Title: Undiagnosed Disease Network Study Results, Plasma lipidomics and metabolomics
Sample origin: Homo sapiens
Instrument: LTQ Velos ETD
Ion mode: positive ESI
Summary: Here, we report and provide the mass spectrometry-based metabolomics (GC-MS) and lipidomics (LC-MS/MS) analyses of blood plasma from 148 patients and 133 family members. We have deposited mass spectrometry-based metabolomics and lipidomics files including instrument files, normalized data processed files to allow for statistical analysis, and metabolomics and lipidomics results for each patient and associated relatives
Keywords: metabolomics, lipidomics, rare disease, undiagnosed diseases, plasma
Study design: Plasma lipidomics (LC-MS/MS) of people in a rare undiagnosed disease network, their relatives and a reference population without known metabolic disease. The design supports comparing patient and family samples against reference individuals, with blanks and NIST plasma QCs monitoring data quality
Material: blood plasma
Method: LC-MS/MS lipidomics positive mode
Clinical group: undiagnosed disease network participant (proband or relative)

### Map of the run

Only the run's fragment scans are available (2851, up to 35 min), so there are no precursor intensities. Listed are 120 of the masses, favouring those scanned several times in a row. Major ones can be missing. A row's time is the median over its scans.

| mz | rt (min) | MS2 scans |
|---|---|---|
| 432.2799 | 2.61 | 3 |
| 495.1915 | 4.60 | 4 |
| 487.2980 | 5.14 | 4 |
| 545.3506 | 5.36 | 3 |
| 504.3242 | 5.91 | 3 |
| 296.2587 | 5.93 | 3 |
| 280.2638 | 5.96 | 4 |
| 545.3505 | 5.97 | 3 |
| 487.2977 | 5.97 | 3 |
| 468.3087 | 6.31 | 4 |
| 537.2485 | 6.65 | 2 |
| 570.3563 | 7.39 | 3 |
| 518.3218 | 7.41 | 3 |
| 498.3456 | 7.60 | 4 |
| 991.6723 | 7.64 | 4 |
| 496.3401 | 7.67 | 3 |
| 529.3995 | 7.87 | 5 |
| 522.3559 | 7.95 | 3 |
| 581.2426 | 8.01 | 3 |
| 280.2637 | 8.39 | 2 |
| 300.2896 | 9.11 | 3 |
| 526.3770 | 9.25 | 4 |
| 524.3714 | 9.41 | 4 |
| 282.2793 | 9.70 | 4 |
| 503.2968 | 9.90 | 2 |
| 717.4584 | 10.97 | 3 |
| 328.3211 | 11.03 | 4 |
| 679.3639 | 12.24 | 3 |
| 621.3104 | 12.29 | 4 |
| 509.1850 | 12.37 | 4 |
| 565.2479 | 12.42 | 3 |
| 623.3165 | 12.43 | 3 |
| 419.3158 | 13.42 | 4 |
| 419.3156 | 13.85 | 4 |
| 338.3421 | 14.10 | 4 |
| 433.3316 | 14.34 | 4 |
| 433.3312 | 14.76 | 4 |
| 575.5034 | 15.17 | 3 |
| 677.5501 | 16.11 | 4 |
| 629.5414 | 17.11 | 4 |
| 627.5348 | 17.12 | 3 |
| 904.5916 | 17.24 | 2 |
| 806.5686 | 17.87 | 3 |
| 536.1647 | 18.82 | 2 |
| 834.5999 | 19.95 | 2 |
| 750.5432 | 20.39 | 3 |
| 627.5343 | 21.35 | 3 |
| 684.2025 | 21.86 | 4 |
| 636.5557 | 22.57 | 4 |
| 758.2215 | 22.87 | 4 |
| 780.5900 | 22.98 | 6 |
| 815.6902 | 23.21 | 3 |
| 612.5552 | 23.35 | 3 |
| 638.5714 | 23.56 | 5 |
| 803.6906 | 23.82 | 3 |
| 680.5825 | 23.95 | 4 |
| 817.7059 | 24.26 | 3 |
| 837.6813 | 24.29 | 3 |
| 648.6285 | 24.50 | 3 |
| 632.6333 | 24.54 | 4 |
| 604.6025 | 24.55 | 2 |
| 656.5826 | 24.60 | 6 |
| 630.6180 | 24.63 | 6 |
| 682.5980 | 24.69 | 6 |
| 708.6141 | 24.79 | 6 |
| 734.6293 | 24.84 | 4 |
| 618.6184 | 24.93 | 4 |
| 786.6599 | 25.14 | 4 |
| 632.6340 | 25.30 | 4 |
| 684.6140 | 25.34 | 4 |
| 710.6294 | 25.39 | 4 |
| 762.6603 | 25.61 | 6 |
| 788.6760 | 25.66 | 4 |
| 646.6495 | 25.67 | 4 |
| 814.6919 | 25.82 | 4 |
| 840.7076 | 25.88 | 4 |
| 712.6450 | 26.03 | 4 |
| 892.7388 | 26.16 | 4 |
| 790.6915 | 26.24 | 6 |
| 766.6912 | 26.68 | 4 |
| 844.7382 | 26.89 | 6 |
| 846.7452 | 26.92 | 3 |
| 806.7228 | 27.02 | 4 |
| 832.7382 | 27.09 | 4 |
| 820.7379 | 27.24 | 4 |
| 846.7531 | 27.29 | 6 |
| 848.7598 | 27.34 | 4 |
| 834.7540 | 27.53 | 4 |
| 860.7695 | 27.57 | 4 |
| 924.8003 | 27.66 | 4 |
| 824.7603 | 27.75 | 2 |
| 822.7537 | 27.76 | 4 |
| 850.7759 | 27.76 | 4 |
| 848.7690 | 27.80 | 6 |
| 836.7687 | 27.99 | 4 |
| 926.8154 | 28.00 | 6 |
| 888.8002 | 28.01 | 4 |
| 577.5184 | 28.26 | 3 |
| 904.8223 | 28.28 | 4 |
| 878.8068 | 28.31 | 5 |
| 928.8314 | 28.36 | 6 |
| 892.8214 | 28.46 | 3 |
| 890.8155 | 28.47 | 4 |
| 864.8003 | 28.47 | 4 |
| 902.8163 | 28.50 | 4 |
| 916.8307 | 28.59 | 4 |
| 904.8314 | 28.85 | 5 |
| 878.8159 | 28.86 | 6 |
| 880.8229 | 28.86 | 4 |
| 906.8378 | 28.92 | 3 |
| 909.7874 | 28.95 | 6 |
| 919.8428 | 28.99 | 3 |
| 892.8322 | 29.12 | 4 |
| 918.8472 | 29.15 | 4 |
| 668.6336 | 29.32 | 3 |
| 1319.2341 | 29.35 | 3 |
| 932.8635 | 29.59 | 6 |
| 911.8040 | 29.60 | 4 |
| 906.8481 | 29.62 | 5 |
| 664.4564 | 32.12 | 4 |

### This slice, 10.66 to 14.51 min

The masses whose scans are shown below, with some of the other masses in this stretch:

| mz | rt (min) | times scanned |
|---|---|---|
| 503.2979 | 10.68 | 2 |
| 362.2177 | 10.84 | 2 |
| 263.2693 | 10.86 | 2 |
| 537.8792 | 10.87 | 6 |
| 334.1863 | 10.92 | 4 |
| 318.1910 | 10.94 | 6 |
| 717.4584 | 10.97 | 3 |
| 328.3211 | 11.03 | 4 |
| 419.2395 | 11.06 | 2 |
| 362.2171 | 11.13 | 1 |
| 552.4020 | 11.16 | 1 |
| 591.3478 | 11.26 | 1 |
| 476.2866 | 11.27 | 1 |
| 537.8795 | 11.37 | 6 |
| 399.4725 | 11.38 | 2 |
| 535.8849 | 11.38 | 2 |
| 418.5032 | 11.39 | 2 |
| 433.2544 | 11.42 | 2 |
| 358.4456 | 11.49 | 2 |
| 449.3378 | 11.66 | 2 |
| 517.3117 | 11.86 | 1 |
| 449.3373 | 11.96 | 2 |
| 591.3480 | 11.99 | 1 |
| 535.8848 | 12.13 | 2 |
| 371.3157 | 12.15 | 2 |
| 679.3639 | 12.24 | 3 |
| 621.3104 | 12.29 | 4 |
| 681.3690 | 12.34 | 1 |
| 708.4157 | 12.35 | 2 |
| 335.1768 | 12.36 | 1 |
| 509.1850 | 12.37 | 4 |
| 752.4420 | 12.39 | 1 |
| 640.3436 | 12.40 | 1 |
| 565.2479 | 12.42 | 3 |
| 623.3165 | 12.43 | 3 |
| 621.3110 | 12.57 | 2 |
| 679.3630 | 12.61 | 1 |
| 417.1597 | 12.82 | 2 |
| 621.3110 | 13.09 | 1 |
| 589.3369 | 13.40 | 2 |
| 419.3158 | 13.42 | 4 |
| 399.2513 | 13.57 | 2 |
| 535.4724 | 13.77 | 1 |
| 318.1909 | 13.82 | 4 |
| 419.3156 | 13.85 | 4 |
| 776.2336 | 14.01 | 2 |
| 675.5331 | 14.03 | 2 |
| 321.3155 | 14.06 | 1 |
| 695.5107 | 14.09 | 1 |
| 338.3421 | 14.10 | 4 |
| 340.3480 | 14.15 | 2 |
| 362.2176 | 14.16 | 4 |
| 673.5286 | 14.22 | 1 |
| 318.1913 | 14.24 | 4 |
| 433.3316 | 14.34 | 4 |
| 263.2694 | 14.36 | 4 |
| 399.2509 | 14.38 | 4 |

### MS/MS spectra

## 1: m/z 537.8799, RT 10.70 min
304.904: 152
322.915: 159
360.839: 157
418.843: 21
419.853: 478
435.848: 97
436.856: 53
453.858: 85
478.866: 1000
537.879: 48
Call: Reads as inorganic or metal-containing ion. Confidence 0.80.

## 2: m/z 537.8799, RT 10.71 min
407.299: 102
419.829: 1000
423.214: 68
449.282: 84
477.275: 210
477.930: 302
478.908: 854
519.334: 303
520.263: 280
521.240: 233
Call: Reads as inorganic or metal-containing ion. This scan alone may not settle the call. Confidence 0.78.

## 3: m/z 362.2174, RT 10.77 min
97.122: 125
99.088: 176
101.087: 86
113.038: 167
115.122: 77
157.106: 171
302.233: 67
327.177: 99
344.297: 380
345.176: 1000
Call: Composition C17H32NO7+; not identified further. This scan alone may not settle the call.

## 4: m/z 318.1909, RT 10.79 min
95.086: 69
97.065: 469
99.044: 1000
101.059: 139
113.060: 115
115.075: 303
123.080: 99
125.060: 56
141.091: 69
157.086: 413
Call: Likely formula C15H24O6 ([M+NH4]+, ion C15H28NO6+). Confidence 0.87.
Annotated peaks: 157.086 C8H13O3+; 141.091 C8H13O2+; 125.060 C7H9O2+; 123.080 C8H11O+; 115.075 C6H11O2+; 113.060 C6H9O2+; 101.059 C5H9O2+; 99.044 C5H7O2+; 97.065 C6H9O+; 95.086 C7H11+
Structure candidates for C15H24O6 [M+NH4]+, most likely first: CC=COC1C(C2COC(C)(C)O2)OC2OC(C)(C)OC21, p=0.11; something else, p=0.89

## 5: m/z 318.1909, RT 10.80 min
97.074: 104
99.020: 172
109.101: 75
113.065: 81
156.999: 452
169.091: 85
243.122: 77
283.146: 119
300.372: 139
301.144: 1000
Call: Composition C15H28NO6+; not identified further. This scan alone may not settle the call. Some main peaks are unassigned, so the spectrum may be mixed.

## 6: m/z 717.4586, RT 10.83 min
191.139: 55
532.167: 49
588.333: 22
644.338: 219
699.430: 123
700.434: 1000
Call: [M+NH4]+ of C42H57N3O6, probably Antioxidant TH-1790, Cc1cc(C(C)(C)C)c(O)c(C)c1Cn1c(=O)n(Cc2c(C)cc(C(C)(C)C)c(O)c2C)c(=O)n(Cc2c(C)cc(C(C)(C)C)c(O)c2C)c1=O. This scan alone may not settle the call. Confidence 0.76.
Annotated peaks: 700.434 C42H58N3O6+; 191.139 C8H19N2O3+
Structure candidates for C42H57N3O6 [M+NH4]+, most likely first: Antioxidant TH-1790, Cc1cc(C(C)(C)C)c(O)c(C)c1Cn1c(=O)n(Cc2c(C)cc(C(C)(C)C)c(O)c2C)c(=O)n(Cc2c(C)cc(C(C)(C)C)c(O)c2C)c1=O, p=0.76; something else, p=0.24

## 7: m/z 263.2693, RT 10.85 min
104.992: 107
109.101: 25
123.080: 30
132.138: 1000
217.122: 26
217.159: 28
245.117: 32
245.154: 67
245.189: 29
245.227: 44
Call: Tentative composition C14H35N2O2+. Confidence 0.74.
Annotated peaks: 132.138 C7H18NO+

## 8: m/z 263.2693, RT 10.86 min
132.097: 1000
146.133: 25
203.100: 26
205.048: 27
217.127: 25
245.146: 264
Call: Tentative composition C14H35N2O2+. This scan alone may not settle the call. Some main peaks are unassigned, so the spectrum may be mixed.

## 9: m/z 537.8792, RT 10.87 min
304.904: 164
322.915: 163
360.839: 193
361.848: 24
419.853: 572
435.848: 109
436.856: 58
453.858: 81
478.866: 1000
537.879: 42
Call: Reads as inorganic or metal-containing ion. Confidence 0.80.

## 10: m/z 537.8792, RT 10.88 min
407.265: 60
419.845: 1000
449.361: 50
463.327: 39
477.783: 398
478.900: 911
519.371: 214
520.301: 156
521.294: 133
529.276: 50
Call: Reads as inorganic or metal-containing ion. This scan alone may not settle the call. Confidence 0.78.

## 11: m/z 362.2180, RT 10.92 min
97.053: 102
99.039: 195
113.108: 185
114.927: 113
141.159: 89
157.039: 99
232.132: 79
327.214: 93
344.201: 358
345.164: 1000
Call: Tentative composition C17H32NO7+. This scan alone may not settle the call.

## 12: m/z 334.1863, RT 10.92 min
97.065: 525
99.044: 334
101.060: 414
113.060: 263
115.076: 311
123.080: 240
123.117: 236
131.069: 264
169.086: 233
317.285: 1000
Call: Tentative composition C15H28NO7+. The call may need more than this one scan. Confidence 0.79.
Annotated peaks: 169.086 C9H13O3+; 131.069 C6H11O3+; 123.117 C9H15+; 123.080 C8H11O+; 115.076 C6H11O2+; 113.060 C6H9O2+; 101.060 C5H9O2+; 99.044 C5H7O2+; 97.065 C6H9O+

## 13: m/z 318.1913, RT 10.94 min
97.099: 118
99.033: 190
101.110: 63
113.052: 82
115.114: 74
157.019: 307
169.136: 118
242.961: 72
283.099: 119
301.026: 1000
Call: Composition C15H28NO6+; not identified further. This scan alone may not settle the call. Some main peaks are unassigned, so the spectrum may be mixed.

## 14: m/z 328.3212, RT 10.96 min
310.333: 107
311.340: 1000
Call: Composition C20H42NO2+; not identified further. This scan alone may not settle the call. Some main peaks are unassigned, so the spectrum may be mixed.

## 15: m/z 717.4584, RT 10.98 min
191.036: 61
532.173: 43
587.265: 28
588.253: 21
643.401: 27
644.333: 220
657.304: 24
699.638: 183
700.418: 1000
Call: Tentative composition C42H61N4O6+. This scan alone may not settle the call.

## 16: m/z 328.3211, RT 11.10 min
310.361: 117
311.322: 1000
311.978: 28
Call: Composition C20H42NO2+; not identified further. Some main peaks are unassigned, so the spectrum may be mixed.

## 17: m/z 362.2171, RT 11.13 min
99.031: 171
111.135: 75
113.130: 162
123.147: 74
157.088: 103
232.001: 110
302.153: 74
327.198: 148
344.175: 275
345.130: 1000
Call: Composition C17H32NO7+; not identified further. This scan alone may not settle the call.

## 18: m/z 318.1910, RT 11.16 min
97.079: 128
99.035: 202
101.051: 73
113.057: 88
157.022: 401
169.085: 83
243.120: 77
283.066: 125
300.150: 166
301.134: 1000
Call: Composition C15H28NO6+; not identified further. This scan alone may not settle the call. Some main peaks are unassigned, so the spectrum may be mixed.

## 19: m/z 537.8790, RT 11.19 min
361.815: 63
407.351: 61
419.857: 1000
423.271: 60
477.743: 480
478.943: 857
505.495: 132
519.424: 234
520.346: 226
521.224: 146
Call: Reads as inorganic or metal-containing ion. This scan alone may not settle the call. Confidence 0.74.

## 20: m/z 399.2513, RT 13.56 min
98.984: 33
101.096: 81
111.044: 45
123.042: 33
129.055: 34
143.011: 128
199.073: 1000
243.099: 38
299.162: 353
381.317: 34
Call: Tentative: Tri(butoxyethyl)phosphate (C18H39O7P, [M+H]+), CCCCOCCOP(=O)(OCCOCCCC)OCCOCCCC, or a close isomer.
Annotated peaks: 299.162 C12H28O6P+; 243.099 C8H20O6P+; 199.073 C6H16O5P+; 143.011 C2H8O5P+; 101.096 C6H13O+; 98.984 H4O4P+

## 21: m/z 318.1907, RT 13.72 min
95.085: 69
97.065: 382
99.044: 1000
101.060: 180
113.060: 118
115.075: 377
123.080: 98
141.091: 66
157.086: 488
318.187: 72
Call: Likely formula C15H24O6 ([M+NH4]+, ion C15H28NO6+). Confidence 0.93.
Annotated peaks: 157.086 C8H13O3+; 141.091 C8H13O2+; 123.080 C8H11O+; 115.075 C6H11O2+; 113.060 C6H9O2+; 101.060 C5H9O2+; 99.044 C5H7O2+; 97.065 C6H9O+; 95.085 C7H11+

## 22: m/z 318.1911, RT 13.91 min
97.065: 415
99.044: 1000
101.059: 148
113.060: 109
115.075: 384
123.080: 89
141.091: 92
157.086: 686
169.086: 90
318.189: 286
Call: Composition C15H28NO6+; not identified further. Confidence 0.99.
Annotated peaks: 318.189 C15H28NO6+ (precursor); 169.086 C9H13O3+; 157.086 C8H13O3+; 141.091 C8H13O2+; 123.080 C8H11O+; 115.075 C6H11O2+; 113.060 C6H9O2+; 101.059 C5H9O2+; 99.044 C5H7O2+; 97.065 C6H9O+

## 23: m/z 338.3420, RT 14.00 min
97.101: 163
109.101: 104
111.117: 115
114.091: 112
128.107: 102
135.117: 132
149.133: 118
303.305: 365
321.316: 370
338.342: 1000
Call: FA 22:1 amide, C22H43NO, [M+H]+ (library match).
Annotated peaks: 338.342 C22H44NO+ (precursor); 321.316 C22H41O+; 303.305 C22H39+; 149.133 C11H17+; 135.117 C10H15+; 128.107 C7H14NO+; 114.091 C6H12NO+; 111.117 C8H15+; 109.101 C8H13+; 97.101 C7H13+

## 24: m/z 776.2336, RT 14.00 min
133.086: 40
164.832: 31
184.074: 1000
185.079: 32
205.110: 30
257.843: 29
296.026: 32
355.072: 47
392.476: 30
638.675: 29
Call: Reads as siloxane background ion. This scan alone may not settle the call. Confidence 0.93.

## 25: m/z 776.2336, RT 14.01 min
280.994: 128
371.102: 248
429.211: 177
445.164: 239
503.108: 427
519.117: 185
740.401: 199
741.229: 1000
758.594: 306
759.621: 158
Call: Reads as siloxane background ion. This scan alone may not settle the call. Confidence 0.93.

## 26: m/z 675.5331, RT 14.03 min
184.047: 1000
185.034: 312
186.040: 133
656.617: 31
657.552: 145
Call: Candidate ion formulas, none certain: C37H75N2O6S+, score 0.46. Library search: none.

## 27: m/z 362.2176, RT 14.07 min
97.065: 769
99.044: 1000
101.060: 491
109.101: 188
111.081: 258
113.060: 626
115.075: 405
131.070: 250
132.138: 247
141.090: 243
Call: Composition C17H32NO7+; not identified further. Confidence 0.97.
Annotated peaks: 141.090 C8H13O2+; 131.070 C6H11O3+; 115.075 C6H11O2+; 113.060 C6H9O2+; 111.081 C7H11O+; 109.101 C8H13+; 101.060 C5H9O2+; 99.044 C5H7O2+; 97.065 C6H9O+

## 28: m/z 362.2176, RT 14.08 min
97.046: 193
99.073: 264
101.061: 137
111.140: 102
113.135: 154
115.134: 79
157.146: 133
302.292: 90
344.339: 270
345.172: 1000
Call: Composition C17H32NO7+; not identified further. This scan alone may not settle the call.

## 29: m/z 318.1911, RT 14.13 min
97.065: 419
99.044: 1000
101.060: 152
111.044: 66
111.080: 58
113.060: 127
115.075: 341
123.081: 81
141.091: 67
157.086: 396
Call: Likely formula C15H24O6 ([M+NH4]+, ion C15H28NO6+). Confidence 0.93.
Annotated peaks: 157.086 C8H13O3+; 141.091 C8H13O2+; 123.081 C8H11O+; 115.075 C6H11O2+; 113.060 C6H9O2+; 111.080 C7H11O+; 111.044 C6H7O2+; 101.060 C5H9O2+; 99.044 C5H7O2+; 97.065 C6H9O+

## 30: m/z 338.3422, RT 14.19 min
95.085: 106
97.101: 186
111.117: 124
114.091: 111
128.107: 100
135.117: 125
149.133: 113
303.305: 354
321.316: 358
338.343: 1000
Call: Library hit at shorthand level: FA 22:1 amide | C22H43NO | [M+H]+.
Annotated peaks: 338.343 C22H44NO+ (precursor); 321.316 C22H41O+; 303.305 C22H39+; 149.133 C11H17+; 135.117 C10H15+; 128.107 C7H14NO+; 114.091 C6H12NO+; 111.117 C8H15+; 97.101 C7H13+

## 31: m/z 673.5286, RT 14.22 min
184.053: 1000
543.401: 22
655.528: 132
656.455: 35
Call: Likely the lipid SM 32:2;O2 (C37H73N2O6P, [M+H]+). This scan alone may not settle the call. Confidence 0.75.

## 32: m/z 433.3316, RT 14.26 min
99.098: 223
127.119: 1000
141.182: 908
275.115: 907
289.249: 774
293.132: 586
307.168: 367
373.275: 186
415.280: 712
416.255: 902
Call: Tentative composition C27H45O4+. This scan alone may not settle the call. Some main peaks are unassigned, so the spectrum may be mixed.

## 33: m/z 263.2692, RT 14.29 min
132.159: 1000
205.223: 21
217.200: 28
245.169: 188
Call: Tentative composition C14H35N2O2+. This scan alone may not settle the call. Some main peaks are unassigned, so the spectrum may be mixed.

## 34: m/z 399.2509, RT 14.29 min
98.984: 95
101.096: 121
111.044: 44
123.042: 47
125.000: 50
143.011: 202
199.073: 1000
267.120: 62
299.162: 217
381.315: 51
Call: C18H39O7P, [M+H]+: Tri(butoxyethyl)phosphate or an isomer (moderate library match). CCCCOCCOP(=O)(OCCOCCCC)OCCOCCCC.
Annotated peaks: 299.162 C12H28O6P+; 199.073 C6H16O5P+; 143.011 C2H8O5P+; 125.000 C2H6O4P+; 101.096 C6H13O+; 98.984 H4O4P+

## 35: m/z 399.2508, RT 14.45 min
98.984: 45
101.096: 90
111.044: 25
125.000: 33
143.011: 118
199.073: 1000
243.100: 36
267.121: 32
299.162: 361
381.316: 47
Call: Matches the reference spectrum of Tri(butoxyethyl)phosphate. Formula C18H39O7P, ion [M+H]+, structure CCCCOCCOP(=O)(OCCOCCCC)OCCOCCCC.
Annotated peaks: 299.162 C12H28O6P+ from *OP(=O)(OCCOCCCC)OCCOCCCC; 243.100 C8H20O6P+; 199.073 C6H16O5P+; 143.011 C2H8O5P+; 125.000 C2H6O4P+; 101.096 C6H13O+ from *CCOCCCC; 98.984 H4O4P+

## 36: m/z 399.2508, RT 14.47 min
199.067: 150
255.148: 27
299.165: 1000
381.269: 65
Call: Composition C18H40O7P+; not identified further. This scan alone may not settle the call. Some main peaks are unassigned, so the spectrum may be mixed.

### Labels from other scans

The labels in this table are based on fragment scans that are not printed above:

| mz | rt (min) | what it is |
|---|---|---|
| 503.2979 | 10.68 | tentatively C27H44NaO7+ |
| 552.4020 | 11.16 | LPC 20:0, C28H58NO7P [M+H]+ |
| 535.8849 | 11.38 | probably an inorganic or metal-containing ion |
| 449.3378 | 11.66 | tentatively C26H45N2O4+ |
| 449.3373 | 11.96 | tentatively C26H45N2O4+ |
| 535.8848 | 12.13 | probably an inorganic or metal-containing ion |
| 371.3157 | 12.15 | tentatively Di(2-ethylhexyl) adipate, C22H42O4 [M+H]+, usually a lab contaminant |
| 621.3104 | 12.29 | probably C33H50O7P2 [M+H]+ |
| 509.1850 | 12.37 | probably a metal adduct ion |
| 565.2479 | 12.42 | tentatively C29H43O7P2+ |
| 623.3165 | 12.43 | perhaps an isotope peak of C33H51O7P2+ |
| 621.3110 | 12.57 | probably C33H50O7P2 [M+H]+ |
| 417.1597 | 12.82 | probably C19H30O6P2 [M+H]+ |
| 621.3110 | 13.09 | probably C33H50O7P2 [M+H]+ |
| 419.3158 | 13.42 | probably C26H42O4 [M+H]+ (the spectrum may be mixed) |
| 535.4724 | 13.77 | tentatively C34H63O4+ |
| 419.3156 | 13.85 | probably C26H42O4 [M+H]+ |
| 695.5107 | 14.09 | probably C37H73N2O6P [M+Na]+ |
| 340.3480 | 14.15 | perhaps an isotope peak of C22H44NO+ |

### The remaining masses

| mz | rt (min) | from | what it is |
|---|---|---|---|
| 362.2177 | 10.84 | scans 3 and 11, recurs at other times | probably C17H32NO7+ (perhaps background, or a peak's tail) |
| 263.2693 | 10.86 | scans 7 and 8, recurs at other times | tentatively C14H35N2O2+ (perhaps background, or a peak's tail) |
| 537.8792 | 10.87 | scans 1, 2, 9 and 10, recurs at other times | probably an inorganic or metal-containing ion (perhaps background, or a peak's tail) |
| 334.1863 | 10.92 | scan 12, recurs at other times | tentatively C15H28NO7+ (perhaps background, or a peak's tail) |
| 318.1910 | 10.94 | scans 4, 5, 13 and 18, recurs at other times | probably C15H24O6 [M+NH4]+ (perhaps background, or a peak's tail) |
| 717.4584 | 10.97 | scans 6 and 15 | likely Antioxidant TH-1790, C42H57N3O6 [M+NH4]+, usually a lab contaminant |
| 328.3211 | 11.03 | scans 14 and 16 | probably C20H42NO2+ (the spectrum may be mixed) |
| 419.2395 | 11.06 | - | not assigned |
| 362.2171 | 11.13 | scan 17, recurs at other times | probably C17H32NO7+ (perhaps background, or a peak's tail) |
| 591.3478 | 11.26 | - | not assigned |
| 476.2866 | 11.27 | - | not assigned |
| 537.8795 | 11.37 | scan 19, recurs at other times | probably an inorganic or metal-containing ion (perhaps background, or a peak's tail) |
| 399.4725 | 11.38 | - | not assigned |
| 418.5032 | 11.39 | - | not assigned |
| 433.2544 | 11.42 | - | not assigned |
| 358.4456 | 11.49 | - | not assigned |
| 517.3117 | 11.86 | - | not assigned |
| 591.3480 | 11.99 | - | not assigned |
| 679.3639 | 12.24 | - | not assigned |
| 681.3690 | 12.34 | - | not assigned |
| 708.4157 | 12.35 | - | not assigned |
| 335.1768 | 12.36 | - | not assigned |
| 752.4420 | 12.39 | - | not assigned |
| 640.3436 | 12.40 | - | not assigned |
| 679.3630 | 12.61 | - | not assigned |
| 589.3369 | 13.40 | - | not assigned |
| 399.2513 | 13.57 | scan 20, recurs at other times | tentatively Tri(butoxyethyl)phosphate or an isomer, C18H39O7P [M+H]+, usually a lab contaminant (perhaps background, or a peak's tail) |
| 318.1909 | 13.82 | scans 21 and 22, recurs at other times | probably C15H24O6 [M+NH4]+ (perhaps background, or a peak's tail) |
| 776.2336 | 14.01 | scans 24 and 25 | probably a siloxane background ion |
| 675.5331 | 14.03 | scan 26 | not assigned |
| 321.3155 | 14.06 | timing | probably [M+H-NH3]+ of the molecule that gives 338.3421 (putatively FA 22:1 amide), usually a lab contaminant |
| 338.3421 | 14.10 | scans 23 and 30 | putatively FA 22:1 amide, C22H43NO [M+H]+, usually a lab contaminant |
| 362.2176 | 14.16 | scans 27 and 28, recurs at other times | C17H32NO7+ (perhaps background, or a peak's tail) |
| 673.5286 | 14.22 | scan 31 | likely SM 32:2;O2, C37H73N2O6P [M+H]+ |
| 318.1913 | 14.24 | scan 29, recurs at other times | probably C15H24O6 [M+NH4]+ (perhaps background, or a peak's tail) |
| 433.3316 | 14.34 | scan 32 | tentatively C27H45O4+ (the spectrum may be mixed) |
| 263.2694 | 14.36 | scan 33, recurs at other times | tentatively C14H35N2O2+ (the spectrum may be mixed) (perhaps background, or a peak's tail) |
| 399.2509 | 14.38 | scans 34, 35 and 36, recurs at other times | putatively Tri(butoxyethyl)phosphate, C18H39O7P [M+H]+, usually a lab contaminant (perhaps background, or a peak's tail) |

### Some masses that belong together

- At 14.10 min, 2 masses probably come from one molecule, putatively FA 22:1 amide (C22H43NO), usually a lab contaminant: 338.3421 [M+H]+ and 321.3155 [M+H-NH3]+.